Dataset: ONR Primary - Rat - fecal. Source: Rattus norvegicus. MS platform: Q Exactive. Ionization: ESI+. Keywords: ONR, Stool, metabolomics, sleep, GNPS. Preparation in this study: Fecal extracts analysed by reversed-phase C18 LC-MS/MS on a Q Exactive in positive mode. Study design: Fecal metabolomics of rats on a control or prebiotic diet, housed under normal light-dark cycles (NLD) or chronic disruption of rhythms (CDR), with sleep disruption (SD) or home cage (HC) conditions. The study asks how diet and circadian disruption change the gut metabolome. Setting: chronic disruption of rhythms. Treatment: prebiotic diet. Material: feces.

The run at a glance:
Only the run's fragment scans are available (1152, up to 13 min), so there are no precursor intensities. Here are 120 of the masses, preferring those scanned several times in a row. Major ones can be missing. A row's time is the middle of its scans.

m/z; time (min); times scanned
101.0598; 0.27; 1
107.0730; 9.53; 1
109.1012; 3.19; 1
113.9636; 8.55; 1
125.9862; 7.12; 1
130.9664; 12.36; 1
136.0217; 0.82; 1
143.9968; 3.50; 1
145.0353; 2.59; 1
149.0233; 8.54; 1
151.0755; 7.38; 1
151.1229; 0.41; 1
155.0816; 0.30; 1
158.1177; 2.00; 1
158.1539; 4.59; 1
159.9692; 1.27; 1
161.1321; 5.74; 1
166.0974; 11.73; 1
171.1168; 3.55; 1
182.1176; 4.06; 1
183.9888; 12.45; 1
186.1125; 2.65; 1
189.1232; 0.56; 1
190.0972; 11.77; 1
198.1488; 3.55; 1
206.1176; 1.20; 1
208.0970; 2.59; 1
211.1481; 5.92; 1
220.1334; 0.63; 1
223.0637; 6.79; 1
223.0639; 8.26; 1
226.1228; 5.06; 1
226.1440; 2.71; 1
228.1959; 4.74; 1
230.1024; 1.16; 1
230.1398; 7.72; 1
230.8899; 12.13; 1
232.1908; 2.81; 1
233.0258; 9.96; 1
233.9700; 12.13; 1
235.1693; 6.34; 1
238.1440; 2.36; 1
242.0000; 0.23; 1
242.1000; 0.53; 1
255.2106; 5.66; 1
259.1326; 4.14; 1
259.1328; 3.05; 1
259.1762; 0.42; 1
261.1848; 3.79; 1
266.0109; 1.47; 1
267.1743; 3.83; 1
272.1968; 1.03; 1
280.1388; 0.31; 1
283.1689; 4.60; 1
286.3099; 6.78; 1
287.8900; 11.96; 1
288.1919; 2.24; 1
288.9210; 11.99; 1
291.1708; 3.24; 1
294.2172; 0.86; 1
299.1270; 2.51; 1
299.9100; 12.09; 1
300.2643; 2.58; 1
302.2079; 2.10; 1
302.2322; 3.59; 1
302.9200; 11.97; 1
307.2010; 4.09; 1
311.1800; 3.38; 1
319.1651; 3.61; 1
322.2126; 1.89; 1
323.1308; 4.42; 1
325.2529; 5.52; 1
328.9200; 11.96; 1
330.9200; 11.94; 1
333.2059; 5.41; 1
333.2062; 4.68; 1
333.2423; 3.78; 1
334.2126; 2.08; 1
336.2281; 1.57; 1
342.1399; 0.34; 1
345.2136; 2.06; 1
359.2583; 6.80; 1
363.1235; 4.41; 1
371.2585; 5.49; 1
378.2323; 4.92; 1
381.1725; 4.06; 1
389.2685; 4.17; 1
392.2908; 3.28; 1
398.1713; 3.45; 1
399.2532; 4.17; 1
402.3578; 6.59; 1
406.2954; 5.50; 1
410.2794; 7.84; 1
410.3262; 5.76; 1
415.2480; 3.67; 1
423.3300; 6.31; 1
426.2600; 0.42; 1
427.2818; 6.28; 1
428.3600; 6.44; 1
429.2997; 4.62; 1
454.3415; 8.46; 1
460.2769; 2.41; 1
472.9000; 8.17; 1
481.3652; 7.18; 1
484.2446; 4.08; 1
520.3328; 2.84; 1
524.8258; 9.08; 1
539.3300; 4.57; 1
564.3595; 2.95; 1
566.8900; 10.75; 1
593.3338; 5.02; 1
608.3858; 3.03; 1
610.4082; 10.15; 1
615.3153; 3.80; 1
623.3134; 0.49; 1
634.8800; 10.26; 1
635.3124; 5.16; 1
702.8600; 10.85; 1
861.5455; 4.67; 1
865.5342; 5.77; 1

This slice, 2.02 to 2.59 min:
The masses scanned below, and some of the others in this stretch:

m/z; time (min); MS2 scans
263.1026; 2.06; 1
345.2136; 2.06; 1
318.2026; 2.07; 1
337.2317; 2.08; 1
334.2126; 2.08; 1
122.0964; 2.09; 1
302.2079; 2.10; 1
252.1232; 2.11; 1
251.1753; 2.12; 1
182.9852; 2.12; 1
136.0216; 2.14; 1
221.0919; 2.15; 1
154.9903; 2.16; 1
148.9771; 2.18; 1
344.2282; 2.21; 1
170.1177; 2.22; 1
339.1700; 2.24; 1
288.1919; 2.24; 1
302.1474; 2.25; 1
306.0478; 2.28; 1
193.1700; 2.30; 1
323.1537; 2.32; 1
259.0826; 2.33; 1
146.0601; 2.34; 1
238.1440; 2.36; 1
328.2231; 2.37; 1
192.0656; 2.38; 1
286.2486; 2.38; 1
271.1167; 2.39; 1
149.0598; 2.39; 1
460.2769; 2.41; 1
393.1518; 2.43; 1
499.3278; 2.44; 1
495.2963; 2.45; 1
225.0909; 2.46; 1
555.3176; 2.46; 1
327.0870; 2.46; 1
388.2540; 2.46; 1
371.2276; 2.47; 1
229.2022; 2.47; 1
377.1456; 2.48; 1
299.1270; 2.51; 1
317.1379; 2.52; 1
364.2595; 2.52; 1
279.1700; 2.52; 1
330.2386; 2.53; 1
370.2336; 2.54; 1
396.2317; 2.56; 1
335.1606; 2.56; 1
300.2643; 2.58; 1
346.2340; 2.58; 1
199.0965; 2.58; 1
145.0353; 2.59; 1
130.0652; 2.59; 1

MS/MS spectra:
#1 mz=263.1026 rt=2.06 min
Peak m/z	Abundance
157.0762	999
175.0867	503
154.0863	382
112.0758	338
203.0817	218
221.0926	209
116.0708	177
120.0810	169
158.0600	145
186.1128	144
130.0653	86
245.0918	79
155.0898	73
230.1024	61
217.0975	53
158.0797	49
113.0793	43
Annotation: Fragment formulas: 175.0867 C10H11N2O+, 157.0762 C10H9N2+, 154.0863 C8H12NO2+. Ion C13H15N2O4+, likely [M+H]+ of C13H14N2O4; structure open. (p = 0.95). Likely class: Indoles and derivatives.
Chance of each structure for C13H14N2O4 [M+H]+:
- CC(=O)N1C(C(=O)O)CC2(O)c3ccccc3NC12, p=40%
- 2-acetamido-3-(2-oxo-1,3-dihydroindol-3-yl)propanoic acid, CC(=O)NC(CC1C(=O)Nc2ccccc21)C(=O)O, p=16%
- something else, p=44%

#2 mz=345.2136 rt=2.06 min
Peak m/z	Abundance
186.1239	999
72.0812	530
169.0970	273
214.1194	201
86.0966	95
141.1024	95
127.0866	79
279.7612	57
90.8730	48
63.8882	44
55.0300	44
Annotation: Fragment formulas: 186.1239 C8H16N3O2+, 169.0970 C8H13N2O2+, 72.0812 C4H10N+. Ion C15H29N4O5+, likely [M+H]+ of C15H28N4O5; structure open. (p = 0.95).
Chance of each structure for C15H28N4O5 [M+H]+:
- Asn-Val-Ile, CCC(C)C(NC(=O)C(NC(=O)C(N)CC(N)=O)C(C)C)C(=O)O, p=11%
- Asn-Val-Leu, CC(C)CC(NC(=O)C(NC(=O)C(N)CC(N)=O)C(C)C)C(=O)O, p=5%
- something else, p=84%

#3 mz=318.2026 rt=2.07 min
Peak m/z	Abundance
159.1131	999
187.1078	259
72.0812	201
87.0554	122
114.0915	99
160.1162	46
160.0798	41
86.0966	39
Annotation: Assigned product ions: 187.1078 C8H15N2O3+, 159.1131 C7H15N2O2+, 87.0554 C3H7N2O+, 72.0812 C4H10N+. Ion C14H28N3O5+, likely [M+H]+ of C14H27N3O5; structure open. (p = 1.00). Likely class: Carboxylic acids and derivatives.
Chance of each structure for C14H27N3O5 [M+H]+:
- Ser-Val-Leu, CC(C)CC(NC(=O)C(NC(=O)C(N)CO)C(C)C)C(=O)O, p=15%
- Ser-Val-Ile, CCC(C)C(NC(=O)C(NC(=O)C(N)CO)C(C)C)C(=O)O, p=12%
- something else, p=73%

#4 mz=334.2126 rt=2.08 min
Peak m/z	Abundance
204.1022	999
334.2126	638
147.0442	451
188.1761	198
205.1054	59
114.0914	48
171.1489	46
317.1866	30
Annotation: Level 3: related to the [M+H]+ ion of Dicoumaroyl Spermidine, O=C(C=Cc1ccc(O)cc1)NCCCCNCCCNC(=O)C=Cc1ccc(O)cc1, with -C7H4O (-104.0262 Da). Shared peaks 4, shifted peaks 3. So [M+H]+ of C18H27N3O3. The link is tentative.

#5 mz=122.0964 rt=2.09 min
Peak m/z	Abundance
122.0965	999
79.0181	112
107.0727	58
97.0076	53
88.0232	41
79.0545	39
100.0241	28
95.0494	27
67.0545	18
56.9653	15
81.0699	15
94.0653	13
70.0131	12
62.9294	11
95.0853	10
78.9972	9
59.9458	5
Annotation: Losses from the precursor: C2H4 to 94.0653. Peaks explained: 95.0853 C7H11+, 94.0653 C6H8N+, 81.0699 C6H9+, 79.0545 C6H7+, 67.0545 C5H7+. Ion C8H12N+, likely [M+H]+ of C8H11N; structure open.

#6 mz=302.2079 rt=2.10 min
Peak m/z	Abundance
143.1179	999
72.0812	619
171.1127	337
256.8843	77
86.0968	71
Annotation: Tentative composition C14H28N3O4+. (p = 0.68).
Chance of each structure for C14H27N3O4 [M+H]+:
- Ala-Val-Leu, CC(C)CC(NC(=O)C(NC(=O)C(C)N)C(C)C)C(=O)O, p=35%
- Val-Ala-Ile, CCC(C)C(NC(=O)C(C)NC(=O)C(N)C(C)C)C(=O)O, p=7%
- Ala-Val-Ile, CCC(C)C(NC(=O)C(NC(=O)C(C)N)C(C)C)C(=O)O, p=3%
- something else, p=55%

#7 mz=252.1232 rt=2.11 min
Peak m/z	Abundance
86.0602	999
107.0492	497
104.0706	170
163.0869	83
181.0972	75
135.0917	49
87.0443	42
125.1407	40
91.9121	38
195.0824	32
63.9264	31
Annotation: Ion C13H18NO4+, likely [M+H]+ of C13H17NO4; structure open. (p = 0.96). Likely class: Carboxylic acids and derivatives.
Chance of each structure for C13H17NO4 [M+H]+:
- O=C(O)CCCNC(=O)CCc1ccc(O)cc1 (in silico), p=21%
- something else, p=79%

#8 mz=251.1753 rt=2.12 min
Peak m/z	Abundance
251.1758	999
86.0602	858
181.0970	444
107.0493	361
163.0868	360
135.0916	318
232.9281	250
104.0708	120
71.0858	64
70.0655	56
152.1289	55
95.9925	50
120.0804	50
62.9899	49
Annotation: Assigned product ions: 181.0970 C9H13N2O2+, 163.0868 C9H11N2O+, 135.0916 C8H11N2+, 107.0493 C7H7O+, 104.0708 C4H10NO2+, 86.0602 C4H8NO+. Ion C14H23N2O2+, likely [M+H]+ of C14H22N2O2; structure open. (p = 0.76)

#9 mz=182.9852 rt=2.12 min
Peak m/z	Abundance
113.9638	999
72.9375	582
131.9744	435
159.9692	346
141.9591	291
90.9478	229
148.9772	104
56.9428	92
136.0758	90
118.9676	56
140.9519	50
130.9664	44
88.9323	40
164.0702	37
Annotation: Reads as inorganic or metal-containing ion. (p = 0.80)

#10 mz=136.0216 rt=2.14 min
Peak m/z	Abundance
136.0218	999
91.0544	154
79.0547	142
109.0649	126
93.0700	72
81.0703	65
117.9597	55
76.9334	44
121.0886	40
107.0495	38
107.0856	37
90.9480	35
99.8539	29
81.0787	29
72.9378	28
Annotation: Tentative composition C7H6NS+. A better scan would help confirm this.

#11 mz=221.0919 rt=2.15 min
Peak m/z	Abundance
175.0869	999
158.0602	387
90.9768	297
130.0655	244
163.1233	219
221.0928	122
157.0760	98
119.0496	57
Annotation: Ion C11H13N2O3+, likely [M+H]+ of C11H12N2O3; structure open. (p = 0.93).
Chance of each structure for C11H12N2O3 [M+H]+:
- Oxindolylalanine, NC(CC1C(=O)Nc2ccccc21)C(=O)O, p=55%
- O=C(O)C1CC2c3ccccc3NOC2N1, p=4%
- 2-(3-amino-2-oxo-3,4-dihydro-1H-quinolin-4-yl)acetic acid, NC1C(=O)Nc2ccccc2C1CC(=O)O, p=4%
- O=C(O)C1CC2(O)c3ccccc3NC2N1, p=3%
- something else, p=34%

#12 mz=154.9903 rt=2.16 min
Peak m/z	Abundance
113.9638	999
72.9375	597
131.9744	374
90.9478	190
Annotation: Reads as inorganic or metal-containing ion. (p = 0.80)

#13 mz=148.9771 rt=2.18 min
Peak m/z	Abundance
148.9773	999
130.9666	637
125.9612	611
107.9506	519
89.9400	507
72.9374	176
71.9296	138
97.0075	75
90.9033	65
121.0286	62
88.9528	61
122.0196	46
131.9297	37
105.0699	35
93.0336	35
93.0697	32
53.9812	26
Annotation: Reads as inorganic or metal-containing ion. (p = 0.80)

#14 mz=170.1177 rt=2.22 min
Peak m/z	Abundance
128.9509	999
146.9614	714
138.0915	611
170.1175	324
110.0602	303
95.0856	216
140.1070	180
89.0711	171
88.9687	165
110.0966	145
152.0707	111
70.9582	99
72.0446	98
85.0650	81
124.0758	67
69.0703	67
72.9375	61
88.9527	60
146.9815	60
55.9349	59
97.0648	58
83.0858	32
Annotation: Losses from the precursor: CH2O to 140.1070, CH4O to 138.0915, C2H4O2 to 110.0966, C2H5NO2 to 95.0856. Ion C9H16NO2+, likely [M+H]+ of C9H15NO2; structure open. Much of the strong signal is not assigned to this ion.

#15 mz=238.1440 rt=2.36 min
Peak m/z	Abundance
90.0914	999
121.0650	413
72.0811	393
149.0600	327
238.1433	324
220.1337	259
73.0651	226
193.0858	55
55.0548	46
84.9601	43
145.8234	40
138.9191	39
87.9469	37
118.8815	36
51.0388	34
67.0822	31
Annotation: Ion C13H20NO3+, likely [M+H]+ of C13H19NO3; structure open. (p = 0.96).
Chance of each structure for C13H19NO3 [M+H]+:
- N-(4-hydroxybutyl)-3-(2-hydroxyphenyl)propanamide, O=C(CCc1ccccc1O)NCCCCO, p=31%
- CC(C)(CO)NC(=O)CCc1ccccc1O, p=6%
- something else, p=63%

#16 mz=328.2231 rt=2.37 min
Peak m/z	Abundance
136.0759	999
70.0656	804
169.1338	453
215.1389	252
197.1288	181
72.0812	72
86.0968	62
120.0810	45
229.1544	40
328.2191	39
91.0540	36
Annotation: Ion C16H30N3O4+, likely [M+H]+ of C16H29N3O4; structure open. (p = 0.99).
Chance of each structure for C16H29N3O4 [M+H]+:
- Pro-Val-Ile, CCC(C)C(NC(=O)C(NC(=O)C1CCCN1)C(C)C)C(=O)O, p=8%
- Diprotin B, CC(C)CC(NC(=O)C1CCCN1C(=O)C(N)C(C)C)C(=O)O, p=5%
- something else, p=87%

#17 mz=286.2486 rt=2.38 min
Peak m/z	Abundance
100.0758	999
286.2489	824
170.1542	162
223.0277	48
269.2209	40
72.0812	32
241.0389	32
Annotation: Assigned ions: 170.1542 C10H20NO+, 100.0758 C5H10NO+. Ion C15H32N3O2+, likely [M+H]+ of C15H31N3O2; structure open. (p = 0.93).
Chance of each structure for C15H31N3O2 [M+H]+:
- CCCCCC(=O)NCCCCNCCCNC(C)=O (in silico), p=13%
- CC(=O)NCCCNCCCCNC(=O)C(C)C(C)C (in silico), p=10%
- something else, p=77%

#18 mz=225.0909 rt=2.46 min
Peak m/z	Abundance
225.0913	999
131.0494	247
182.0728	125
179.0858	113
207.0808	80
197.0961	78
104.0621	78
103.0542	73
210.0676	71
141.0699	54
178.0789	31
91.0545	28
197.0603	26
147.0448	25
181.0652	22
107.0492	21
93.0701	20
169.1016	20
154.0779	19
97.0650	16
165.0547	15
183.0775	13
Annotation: Ion formula C15H13O2+; adduct and structure open. (p = 1.00)

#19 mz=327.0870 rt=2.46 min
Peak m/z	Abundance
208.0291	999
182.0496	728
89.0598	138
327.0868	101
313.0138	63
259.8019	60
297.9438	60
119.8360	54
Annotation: [M+H]+ of C11H14N6O4S; best candidate, uncertain: CSc1nc(NC(=O)NC(C(=O)O)C(C)O)c2[nH]cnc2n1. (p = 0.55).
Chance of each structure for C11H14N6O4S [M+H]+:
- CSc1nc(NC(=O)NC(C(=O)O)C(C)O)c2[nH]cnc2n1, p=55%
- something else, p=45%

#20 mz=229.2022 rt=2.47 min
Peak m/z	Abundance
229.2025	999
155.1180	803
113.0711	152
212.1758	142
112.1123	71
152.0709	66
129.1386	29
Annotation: Ion C11H25N4O+, likely [M+H]+ of C11H24N4O; structure open. (p = 0.92).
Chance of each structure for C11H24N4O [M+H]+:
- NCCCNCCCCN1CCCNC1=O (in silico), p=15%
- N-(3-aminopropyl)-N'-(3-isocyanatopropyl)butane-1,4-diamine, NCCCNCCCCNCCCN=C=O, p=3%
- something else, p=82%

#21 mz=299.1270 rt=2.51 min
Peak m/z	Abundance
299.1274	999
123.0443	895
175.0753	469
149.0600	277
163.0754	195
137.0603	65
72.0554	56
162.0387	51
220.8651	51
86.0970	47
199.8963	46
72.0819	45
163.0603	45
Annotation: Ion formula C18H19O4+; adduct and structure open. (p = 1.00)

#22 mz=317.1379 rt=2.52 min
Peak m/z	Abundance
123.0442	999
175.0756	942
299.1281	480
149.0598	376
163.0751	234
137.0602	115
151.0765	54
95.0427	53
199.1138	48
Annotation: Ion formula C18H21O5+; adduct and structure open. (p = 1.00)

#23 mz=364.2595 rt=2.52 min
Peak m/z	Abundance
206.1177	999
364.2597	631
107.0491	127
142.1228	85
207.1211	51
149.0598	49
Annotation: Ion C20H34N3O3+, likely [M+H]+ of C20H33N3O3; structure open. (p = 0.80).
Chance of each structure for C20H33N3O3 [M+H]+:
- CCCC(=O)NCCCCNCCCNC(=O)CCc1ccc(O)cc1 (in silico), p=17%
- something else, p=83%

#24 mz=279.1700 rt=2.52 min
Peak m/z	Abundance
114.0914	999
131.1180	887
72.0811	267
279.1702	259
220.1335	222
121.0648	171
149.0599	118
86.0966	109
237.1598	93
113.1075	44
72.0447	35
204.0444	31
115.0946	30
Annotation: Ion C15H23N2O3+, likely [M+H]+ of C15H22N2O3; structure open. (p = 0.98). Likely class: Phenols.
Chance of each structure for C15H22N2O3 [M+H]+:
- CC(=O)NCCCCNC(=O)CCc1ccccc1O (in silico), p=13%
- CC(=O)NCCCCNC(=O)CCc1ccc(O)cc1 (in silico), p=3%
- something else, p=84%

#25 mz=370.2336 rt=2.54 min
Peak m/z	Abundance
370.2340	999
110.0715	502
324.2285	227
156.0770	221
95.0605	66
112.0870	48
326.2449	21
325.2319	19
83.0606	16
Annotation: Tentative composition C18H32N3O5+. (p = 0.84) Likely class: Carboxylic acids and derivatives.

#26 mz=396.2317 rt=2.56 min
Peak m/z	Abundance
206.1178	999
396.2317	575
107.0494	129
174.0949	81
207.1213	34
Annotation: Low-mass fragments fit 107.0494 C7H7O+. Candidate ion formulas, none certain: C20H34N3O3S+, score 0.69. The first would be C20H33N3O3S as [M+H]+. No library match.

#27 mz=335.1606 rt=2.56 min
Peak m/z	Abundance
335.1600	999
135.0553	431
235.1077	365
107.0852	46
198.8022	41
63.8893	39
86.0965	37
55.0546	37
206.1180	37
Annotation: Low-mass fragments fit 107.0852 C8H11+, 86.0965 C5H12N+, 55.0546 C4H7+. Candidate ion formulas, none certain: C17H23N2O5+, score 0.65. The first would be C17H22N2O5 as [M+H]+. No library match.

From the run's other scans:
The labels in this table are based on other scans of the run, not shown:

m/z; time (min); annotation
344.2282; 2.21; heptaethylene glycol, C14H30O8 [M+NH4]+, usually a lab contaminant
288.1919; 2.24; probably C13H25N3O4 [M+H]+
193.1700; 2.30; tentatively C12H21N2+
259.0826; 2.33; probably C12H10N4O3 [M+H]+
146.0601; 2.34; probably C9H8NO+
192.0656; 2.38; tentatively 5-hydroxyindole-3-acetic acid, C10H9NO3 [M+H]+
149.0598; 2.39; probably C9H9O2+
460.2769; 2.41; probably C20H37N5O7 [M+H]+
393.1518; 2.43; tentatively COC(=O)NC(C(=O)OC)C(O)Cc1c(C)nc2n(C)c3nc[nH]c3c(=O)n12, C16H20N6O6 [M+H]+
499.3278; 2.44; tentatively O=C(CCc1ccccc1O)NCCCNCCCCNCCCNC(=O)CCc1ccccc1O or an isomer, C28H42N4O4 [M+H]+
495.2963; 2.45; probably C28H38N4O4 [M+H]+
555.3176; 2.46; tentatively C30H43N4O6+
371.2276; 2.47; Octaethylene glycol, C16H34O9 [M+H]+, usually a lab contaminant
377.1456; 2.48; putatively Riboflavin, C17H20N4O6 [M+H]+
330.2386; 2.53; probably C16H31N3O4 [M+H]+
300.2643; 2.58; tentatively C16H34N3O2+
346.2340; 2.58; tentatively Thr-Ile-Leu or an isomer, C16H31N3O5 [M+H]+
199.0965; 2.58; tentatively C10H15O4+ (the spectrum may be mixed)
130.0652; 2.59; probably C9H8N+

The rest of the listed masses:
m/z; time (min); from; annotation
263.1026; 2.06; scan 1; probably C13H14N2O4 [M+H]+
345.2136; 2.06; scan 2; probably C15H28N4O5 [M+H]+
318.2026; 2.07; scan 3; probably C14H27N3O5 [M+H]+
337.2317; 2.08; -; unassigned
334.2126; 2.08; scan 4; probably C18H27N3O3 [M+H]+
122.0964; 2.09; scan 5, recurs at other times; probably C8H11N [M+H]+ (perhaps background, or a peak's tail)
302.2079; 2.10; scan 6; tentatively C14H28N3O4+
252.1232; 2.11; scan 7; probably C13H17NO4 [M+H]+
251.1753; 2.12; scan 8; probably C14H22N2O2 [M+H]+
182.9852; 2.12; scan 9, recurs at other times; probably an inorganic or metal-containing ion (perhaps background, or a peak's tail)
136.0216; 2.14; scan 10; tentatively C7H6NS+
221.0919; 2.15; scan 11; probably C11H12N2O3 [M+H]+
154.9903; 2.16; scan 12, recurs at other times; probably an inorganic or metal-containing ion (perhaps background, or a peak's tail)
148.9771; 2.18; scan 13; probably an inorganic or metal-containing ion
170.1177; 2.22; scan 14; probably C9H15NO2 [M+H]+ (the spectrum may be mixed)
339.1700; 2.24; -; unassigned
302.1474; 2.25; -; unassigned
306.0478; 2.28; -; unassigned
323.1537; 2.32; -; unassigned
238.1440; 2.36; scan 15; probably C13H19NO3 [M+H]+
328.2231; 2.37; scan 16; probably C16H29N3O4 [M+H]+
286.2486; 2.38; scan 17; probably C15H31N3O2 [M+H]+
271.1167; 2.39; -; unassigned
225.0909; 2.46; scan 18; C15H13O2+
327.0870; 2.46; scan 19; tentatively CSc1nc(NC(=O)NC(C(=O)O)C(C)O)c2[nH]cnc2n1, C11H14N6O4S [M+H]+
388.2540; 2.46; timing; probably [M+NH4]+ of the molecule that gives 371.2276 (Octaethylene glycol), usually a lab contaminant
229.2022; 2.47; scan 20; probably C11H24N4O [M+H]+
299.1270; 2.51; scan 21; C18H19O4+
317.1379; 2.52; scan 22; C18H21O5+
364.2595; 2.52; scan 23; probably C20H33N3O3 [M+H]+
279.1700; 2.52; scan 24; probably C15H22N2O3 [M+H]+
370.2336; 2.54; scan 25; tentatively C18H32N3O5+
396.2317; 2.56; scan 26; unassigned
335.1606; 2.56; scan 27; unassigned
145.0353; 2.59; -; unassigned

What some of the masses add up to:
- At 2.47 min, 2 masses probably come from one molecule, Octaethylene glycol (C16H34O9), usually a lab contaminant: 371.2276 [M+H]+ and 388.2540 [M+NH4]+.